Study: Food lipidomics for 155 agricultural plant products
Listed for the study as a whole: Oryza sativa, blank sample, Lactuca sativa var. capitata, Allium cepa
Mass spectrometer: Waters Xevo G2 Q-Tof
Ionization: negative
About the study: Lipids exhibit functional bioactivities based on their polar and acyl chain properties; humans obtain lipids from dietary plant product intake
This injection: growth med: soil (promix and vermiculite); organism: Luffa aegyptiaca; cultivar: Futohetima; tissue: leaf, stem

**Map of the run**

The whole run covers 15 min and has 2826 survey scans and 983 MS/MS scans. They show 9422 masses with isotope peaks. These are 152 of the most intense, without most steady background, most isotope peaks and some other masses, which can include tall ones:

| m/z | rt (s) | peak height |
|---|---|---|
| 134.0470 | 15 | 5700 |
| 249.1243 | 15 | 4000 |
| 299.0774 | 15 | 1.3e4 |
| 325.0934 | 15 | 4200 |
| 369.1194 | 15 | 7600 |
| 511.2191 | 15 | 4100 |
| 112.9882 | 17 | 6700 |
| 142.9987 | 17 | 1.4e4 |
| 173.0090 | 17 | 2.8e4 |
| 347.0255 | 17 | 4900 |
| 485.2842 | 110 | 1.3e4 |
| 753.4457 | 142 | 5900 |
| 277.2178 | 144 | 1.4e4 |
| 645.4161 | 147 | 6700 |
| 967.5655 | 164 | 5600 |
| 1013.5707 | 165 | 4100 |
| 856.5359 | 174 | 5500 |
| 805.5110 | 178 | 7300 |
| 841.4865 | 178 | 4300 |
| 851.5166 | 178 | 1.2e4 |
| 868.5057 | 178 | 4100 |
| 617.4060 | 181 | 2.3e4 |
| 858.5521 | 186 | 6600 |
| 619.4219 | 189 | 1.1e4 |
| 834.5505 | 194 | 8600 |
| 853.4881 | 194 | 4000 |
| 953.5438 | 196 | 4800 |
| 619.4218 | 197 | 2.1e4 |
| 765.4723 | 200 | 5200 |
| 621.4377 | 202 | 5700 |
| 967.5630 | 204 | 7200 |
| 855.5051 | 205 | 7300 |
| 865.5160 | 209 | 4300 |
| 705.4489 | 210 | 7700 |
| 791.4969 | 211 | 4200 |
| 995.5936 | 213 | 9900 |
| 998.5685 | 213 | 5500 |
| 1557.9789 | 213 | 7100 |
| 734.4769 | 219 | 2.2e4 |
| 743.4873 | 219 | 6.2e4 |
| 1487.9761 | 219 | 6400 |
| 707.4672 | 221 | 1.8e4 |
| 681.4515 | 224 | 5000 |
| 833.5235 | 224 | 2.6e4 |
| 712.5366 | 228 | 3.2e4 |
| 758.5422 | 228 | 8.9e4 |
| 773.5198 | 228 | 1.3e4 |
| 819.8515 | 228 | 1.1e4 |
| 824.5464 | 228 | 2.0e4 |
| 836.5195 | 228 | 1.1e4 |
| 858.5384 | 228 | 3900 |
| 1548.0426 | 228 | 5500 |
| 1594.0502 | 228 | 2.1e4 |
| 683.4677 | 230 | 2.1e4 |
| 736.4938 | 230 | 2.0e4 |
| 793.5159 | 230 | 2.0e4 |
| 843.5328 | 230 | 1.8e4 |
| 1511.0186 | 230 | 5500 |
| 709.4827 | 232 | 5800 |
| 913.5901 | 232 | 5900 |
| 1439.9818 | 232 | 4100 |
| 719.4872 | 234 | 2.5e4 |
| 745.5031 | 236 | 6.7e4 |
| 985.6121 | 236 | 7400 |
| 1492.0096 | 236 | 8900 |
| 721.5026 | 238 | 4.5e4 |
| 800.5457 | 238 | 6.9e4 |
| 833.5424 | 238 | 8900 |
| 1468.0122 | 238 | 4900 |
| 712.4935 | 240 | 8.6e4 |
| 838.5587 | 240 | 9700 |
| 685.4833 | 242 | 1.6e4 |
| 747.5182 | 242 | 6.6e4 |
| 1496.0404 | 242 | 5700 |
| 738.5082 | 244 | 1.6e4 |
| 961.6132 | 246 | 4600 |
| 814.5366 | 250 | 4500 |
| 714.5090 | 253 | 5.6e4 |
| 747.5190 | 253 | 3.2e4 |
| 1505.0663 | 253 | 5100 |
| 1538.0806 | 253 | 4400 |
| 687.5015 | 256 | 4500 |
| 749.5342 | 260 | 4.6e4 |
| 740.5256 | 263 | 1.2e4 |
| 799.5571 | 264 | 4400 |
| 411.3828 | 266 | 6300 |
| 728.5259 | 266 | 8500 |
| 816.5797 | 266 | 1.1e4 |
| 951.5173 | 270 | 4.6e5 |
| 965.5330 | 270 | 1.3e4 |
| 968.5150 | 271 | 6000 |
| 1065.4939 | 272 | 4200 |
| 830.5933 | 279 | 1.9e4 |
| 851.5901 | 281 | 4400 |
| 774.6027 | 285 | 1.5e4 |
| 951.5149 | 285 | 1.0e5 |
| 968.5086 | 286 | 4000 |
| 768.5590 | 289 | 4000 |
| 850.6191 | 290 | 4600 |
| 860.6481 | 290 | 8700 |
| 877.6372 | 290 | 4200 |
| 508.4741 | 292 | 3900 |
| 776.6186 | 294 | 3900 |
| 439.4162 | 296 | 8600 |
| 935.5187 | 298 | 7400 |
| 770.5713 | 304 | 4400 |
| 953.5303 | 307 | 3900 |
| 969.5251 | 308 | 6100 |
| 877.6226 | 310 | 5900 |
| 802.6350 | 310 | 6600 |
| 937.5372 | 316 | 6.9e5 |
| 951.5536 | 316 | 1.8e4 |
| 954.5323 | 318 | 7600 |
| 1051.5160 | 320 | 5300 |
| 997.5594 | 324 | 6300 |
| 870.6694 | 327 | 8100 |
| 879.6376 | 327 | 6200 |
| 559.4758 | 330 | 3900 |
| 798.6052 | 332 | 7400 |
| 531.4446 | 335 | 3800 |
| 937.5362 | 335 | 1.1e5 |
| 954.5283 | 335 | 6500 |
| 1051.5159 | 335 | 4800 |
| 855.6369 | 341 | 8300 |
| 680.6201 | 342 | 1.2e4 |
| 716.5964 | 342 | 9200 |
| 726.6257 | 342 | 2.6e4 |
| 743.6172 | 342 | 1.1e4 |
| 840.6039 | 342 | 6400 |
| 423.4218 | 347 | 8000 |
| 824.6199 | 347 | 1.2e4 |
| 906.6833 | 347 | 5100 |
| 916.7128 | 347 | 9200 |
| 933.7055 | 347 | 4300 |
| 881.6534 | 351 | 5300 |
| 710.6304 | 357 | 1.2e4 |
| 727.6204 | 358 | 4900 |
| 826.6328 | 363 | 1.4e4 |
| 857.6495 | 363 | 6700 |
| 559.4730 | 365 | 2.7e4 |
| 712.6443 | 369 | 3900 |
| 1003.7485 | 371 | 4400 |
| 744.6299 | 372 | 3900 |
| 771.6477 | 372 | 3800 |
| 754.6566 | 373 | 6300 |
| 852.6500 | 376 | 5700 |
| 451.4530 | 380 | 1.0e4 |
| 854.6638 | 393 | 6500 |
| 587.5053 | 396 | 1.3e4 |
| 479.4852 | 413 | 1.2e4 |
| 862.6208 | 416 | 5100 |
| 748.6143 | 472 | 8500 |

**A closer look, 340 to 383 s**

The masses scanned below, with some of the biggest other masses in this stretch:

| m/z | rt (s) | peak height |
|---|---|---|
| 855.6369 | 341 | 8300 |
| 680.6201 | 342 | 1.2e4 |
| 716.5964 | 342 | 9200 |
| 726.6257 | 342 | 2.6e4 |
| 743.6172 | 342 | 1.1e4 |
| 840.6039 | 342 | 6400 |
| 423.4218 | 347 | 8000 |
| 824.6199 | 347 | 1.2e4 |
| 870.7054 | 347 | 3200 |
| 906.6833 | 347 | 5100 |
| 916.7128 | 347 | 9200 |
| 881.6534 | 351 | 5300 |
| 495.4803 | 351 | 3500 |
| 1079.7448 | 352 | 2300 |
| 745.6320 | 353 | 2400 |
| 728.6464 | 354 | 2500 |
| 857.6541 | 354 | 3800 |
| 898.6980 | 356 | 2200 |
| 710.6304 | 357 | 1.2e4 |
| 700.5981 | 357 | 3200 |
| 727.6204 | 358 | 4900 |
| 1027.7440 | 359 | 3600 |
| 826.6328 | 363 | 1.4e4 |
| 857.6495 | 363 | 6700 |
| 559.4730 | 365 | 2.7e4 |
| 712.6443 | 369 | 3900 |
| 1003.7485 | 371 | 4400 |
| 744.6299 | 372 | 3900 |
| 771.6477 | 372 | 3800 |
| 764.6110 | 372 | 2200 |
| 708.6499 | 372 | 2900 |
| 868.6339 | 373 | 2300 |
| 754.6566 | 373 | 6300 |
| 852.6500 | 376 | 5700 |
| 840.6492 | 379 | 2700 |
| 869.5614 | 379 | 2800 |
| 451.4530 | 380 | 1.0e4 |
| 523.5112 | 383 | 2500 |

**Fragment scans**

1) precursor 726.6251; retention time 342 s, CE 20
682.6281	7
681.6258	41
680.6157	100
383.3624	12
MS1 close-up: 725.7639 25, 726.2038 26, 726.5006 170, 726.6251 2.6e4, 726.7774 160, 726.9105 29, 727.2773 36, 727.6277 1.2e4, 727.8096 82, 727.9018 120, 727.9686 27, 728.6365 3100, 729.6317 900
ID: Ion formula C43H84NO7-; adduct and structure open. A better scan would help confirm this.

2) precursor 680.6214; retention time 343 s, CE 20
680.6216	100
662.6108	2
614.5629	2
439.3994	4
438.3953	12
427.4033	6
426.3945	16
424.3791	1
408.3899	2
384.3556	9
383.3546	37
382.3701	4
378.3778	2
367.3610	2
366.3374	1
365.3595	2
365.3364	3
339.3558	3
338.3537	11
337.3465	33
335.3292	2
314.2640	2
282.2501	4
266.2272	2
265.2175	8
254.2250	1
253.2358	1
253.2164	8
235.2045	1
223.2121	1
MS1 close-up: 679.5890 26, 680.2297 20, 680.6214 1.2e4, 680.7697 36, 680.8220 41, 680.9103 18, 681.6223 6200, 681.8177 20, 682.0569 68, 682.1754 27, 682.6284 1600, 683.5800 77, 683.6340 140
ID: Comes out with scan 1, and the two masses fit one molecule, C42H83NO5, as [M+HCOO]- there and [M-H]- here. The ion is then C42H82NO5-.
Assigned peaks: 253.2164 = C16H29O2- | 265.2175 = C17H29O2- | 337.3465 = C23H45O- | 382.3701 = C24H48NO2- | 383.3546 = C24H47O3- | 426.3945 = C26H52NO3- | 438.3953 = C27H52NO3- | 662.6108 = C42H80NO4- | 680.6216 = C42H82NO5- (precursor)

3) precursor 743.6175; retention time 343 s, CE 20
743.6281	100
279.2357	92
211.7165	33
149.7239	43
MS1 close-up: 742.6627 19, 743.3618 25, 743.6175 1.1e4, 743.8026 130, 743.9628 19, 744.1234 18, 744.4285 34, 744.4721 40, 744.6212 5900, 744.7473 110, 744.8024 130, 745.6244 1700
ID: Elutes with scan 1, and together they fit one molecule, C42H83NO5, as [M+HCOO]- there and [M+NO3]- here. Without that clue: Ion formula probably C47H83O6-. A better scan would help confirm this.

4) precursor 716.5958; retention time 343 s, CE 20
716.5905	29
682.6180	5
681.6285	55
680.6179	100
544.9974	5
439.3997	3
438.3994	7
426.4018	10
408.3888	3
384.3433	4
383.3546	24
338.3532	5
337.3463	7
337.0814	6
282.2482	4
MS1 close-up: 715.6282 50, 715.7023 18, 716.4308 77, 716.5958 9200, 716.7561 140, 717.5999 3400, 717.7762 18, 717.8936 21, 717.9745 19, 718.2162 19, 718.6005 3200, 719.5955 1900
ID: Elutes with scan 1, and together they fit one molecule, C42H83NO5, as [M+HCOO]- there and [M+Cl]- here. That would make the ion C42H83ClNO5-.
Assigned peaks: 337.3463 = C23H45O- | 383.3546 = C24H47O3- | 680.6179 = C42H82NO5- | 716.5905 = C42H83ClNO5- (precursor)

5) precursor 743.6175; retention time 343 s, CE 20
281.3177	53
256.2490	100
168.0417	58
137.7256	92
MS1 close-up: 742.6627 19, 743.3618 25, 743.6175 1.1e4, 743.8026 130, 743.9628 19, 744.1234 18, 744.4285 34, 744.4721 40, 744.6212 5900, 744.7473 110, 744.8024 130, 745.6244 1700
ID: Comes out with scan 4, and together they fit one molecule, C42H83NO5, as [M+Cl]- there and [M+NO3]- here. From this scan alone: Ion formula probably C47H83O6-. A better scan would help confirm this. Much of the strong signal is not assigned to this ion.

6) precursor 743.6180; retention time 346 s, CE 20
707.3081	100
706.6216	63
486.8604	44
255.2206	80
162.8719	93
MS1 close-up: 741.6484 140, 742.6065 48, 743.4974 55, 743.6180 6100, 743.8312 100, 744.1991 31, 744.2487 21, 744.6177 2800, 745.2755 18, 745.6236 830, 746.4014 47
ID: Elutes with scan 4, and the two masses fit one molecule, C42H83NO5, as [M+Cl]- there and [M+NO3]- here. From this scan alone: Ion formula probably C47H83O6-. A better scan would help confirm this. Much of the strong signal is not assigned to this ion.

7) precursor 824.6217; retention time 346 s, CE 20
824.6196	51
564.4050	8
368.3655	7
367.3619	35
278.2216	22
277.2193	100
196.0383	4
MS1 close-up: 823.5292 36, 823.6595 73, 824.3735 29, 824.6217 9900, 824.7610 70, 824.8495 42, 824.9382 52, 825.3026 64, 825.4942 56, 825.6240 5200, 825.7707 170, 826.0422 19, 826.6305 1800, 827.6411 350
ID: PE 18:3_24:0, C47H88NO8P, [M-H]-; phosphatidylethanolamine by its class-specific fragments.
Assigned peaks: 277.2193 = C18H29O2- | 564.4050 = C29H59NO7P- | 824.6196 = C47H87NO8P- (precursor)

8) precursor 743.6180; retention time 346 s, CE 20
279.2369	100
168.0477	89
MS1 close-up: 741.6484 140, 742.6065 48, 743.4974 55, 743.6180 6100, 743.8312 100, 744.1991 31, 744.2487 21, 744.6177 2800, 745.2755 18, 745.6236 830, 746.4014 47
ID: Appears at about the same time as scan 4, and together they fit one molecule, C42H83NO5, as [M+Cl]- there and [M+NO3]- here. Without that clue: Ion formula probably C47H83O6-. A better scan would help confirm this. Much of the strong signal is not assigned to this ion.

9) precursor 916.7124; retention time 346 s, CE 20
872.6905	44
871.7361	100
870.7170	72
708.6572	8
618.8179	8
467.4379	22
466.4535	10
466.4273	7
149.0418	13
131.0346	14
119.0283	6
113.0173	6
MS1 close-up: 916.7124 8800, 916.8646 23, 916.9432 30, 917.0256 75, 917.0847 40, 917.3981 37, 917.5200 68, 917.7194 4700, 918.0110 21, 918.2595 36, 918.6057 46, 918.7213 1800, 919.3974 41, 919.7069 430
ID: Ion formula probably C51H98NO12-. A better scan would help confirm this.

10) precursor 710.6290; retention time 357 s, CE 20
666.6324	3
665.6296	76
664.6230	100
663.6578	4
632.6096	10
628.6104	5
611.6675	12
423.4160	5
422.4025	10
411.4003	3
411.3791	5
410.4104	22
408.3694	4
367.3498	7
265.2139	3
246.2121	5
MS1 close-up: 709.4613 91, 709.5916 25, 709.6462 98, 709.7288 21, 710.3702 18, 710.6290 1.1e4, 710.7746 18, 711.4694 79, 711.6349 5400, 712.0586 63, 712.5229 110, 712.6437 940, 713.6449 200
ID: Ion formula C43H84NO6-; adduct and structure open. Estimated probability 0.95. Likely class: Sphingolipids. A better scan would help confirm this.
Assigned peaks: 422.4025 = C27H52NO2- | 664.6230 = C42H82NO4-

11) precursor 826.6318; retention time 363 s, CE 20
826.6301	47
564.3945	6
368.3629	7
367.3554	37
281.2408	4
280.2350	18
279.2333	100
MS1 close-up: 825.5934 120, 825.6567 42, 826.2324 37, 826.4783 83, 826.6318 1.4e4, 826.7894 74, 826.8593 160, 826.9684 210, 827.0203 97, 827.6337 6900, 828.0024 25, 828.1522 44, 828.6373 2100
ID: Level 3: PE 18:2_24:0 | C47H90NO8P | [M-H]-.
Assigned peaks: 279.2333 = C18H31O2- | 826.6301 = C47H89NO8P- (precursor)

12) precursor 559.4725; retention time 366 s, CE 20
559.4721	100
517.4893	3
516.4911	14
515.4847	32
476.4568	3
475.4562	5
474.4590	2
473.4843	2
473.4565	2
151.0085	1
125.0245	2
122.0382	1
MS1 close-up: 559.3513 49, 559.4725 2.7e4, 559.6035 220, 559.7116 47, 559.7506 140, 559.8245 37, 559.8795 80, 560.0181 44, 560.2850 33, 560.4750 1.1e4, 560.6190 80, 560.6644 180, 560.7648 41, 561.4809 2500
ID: Ion formula probably C36H63O4-. A better scan would help confirm this. Estimated probability 0.70.
Assigned peaks: 125.0245 = C6H5O3- | 515.4847 = C35H63O2- | 559.4721 = C36H63O4- (precursor)

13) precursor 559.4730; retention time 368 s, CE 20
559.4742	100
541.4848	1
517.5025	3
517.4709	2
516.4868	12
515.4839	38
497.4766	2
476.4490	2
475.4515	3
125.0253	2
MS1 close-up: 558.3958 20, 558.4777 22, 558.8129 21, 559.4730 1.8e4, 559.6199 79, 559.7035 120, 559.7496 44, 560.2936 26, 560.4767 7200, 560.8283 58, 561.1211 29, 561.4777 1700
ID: C36H63O4-; most likely C36H64O4 as [M-H]-. No structure assigned. Estimated probability 0.97. Likely class: Organooxygen compounds.
Assigned peaks: 125.0253 = C6H5O3- | 475.4515 = C32H59O2- | 515.4839 = C35H63O2- | 559.4742 = C36H63O4- (precursor)

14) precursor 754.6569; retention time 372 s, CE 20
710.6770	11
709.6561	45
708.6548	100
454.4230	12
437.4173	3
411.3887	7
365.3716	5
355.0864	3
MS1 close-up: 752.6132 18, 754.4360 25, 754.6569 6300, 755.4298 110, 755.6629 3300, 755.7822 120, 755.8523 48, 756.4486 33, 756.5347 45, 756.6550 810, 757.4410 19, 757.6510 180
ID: Ion formula C45H88NO7-; adduct and structure open. Estimated probability 1.00. Likely class: Sphingolipids.
Assigned peaks: 708.6548 = C44H86NO5-

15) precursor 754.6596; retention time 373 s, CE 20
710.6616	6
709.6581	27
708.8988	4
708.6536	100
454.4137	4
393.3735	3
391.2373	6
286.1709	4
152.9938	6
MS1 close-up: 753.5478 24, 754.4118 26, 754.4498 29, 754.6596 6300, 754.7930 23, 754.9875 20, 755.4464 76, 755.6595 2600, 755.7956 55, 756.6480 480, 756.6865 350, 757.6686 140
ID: Ion formula C45H88NO7-; adduct and structure open. Estimated probability 1.00. Likely class: Sphingolipids.
Assigned peaks: 708.6536 = C44H86NO5-

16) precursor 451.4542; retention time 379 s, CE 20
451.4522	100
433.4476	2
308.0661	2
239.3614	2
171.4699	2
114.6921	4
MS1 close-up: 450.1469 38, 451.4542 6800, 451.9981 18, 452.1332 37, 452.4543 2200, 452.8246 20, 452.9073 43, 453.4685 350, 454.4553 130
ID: Ion formula C30H59O2-; adduct and structure open. A better scan would help confirm this.

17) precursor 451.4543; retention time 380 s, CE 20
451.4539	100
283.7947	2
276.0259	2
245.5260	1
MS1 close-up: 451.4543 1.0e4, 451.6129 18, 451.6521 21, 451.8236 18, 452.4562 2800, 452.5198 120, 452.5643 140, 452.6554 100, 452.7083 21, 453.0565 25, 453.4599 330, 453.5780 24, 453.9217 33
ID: Ion formula probably C30H59O2-. A better scan would help confirm this.

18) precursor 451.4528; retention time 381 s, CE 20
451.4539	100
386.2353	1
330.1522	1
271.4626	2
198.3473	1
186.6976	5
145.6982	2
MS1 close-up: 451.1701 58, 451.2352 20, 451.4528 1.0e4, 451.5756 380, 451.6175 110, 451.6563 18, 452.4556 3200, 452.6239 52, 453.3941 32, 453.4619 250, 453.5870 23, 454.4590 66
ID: Ion formula probably C30H59O2-. A better scan would help confirm this.

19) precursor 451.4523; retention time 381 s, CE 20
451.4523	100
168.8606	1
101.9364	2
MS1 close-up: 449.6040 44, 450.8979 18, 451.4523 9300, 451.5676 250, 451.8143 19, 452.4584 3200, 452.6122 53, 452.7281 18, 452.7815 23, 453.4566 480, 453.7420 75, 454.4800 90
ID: Ion formula probably C30H59O2-. A better scan would help confirm this.

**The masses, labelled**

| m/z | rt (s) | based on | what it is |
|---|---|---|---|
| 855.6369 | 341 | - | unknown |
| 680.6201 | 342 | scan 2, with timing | probably [M-H]- of the molecule that gives 716.5964 (C42H83NO5) |
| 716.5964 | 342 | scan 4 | probably C42H83NO5 [M+Cl]- |
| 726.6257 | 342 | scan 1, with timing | probably [M+HCOO]- of the molecule that gives 716.5964 (C42H83NO5) |
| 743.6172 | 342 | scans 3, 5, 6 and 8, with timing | tentatively C47H83O6-, though it may just be [M+NO3]- of the molecule that gives 716.5964 (C42H83NO5) |
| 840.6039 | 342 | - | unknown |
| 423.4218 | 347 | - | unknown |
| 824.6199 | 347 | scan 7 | PE 18:3_24:0, C47H88NO8P [M-H]- |
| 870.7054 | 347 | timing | probably [M-H]- of the molecule that gives 916.7128 (tentatively C50H97NO10) |
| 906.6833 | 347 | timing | probably [M+Cl]- of the molecule that gives 916.7128 (tentatively C50H97NO10) |
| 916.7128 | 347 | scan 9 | tentatively C51H98NO12-, which with 870.7054 and 906.6833 fits [M+HCOO]- of C50H97NO10 |
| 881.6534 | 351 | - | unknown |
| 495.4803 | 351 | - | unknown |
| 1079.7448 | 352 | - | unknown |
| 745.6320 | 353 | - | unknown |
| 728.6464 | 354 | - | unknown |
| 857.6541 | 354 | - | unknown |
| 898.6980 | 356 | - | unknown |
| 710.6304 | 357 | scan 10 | probably C43H84NO6-, which with 700.5981 and 727.6204 fits [M+HCOO]- of C42H83NO4 |
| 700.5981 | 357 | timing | probably [M+Cl]- of the molecule that gives 710.6304 (C42H83NO4) |
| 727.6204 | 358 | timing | probably [M+NO3]- of the molecule that gives 710.6304 (C42H83NO4) |
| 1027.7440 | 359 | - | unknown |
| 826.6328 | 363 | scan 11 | PE 18:2_24:0, C47H90NO8P [M-H]- |
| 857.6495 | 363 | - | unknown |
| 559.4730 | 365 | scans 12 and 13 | probably C36H64O4 [M-H]- |
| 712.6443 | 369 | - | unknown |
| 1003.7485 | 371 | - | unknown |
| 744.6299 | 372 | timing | probably [M+Cl]- of the molecule that gives 754.6566 (C44H87NO5) |
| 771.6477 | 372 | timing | probably [M+NO3]- of the molecule that gives 754.6566 (C44H87NO5) |
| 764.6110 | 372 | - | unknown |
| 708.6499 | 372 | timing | probably [M-H]- of the molecule that gives 754.6566 (C44H87NO5) |
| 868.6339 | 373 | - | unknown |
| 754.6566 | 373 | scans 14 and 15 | C45H88NO7-, which with 708.6499, 744.6299 and 771.6477 fits [M+HCOO]- of C44H87NO5 |
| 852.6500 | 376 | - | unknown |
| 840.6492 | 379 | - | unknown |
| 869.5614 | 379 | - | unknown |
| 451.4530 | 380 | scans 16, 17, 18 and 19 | probably C30H59O2- |
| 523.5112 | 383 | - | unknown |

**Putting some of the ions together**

- At 342 s, 3 masses probably come from one molecule, C42H83NO5: 716.5964 [M+Cl]-, 680.6201 [M-H]- and 726.6257 [M+HCOO]-.
- At 347 s, 3 masses probably come from one molecule, C50H97NO10: 916.7128 [M+HCOO]-, 870.7054 [M-H]- and 906.6833 [M+Cl]-.
- At 357 s, 3 masses probably come from one molecule, C42H83NO4: 710.6304 [M+HCOO]-, 700.5981 [M+Cl]- and 727.6204 [M+NO3]-.
- At 373 s, 4 masses probably come from one molecule, C44H87NO5: 754.6566 [M+HCOO]-, 708.6499 [M-H]-, 744.6299 [M+Cl]- and 771.6477 [M+NO3]-.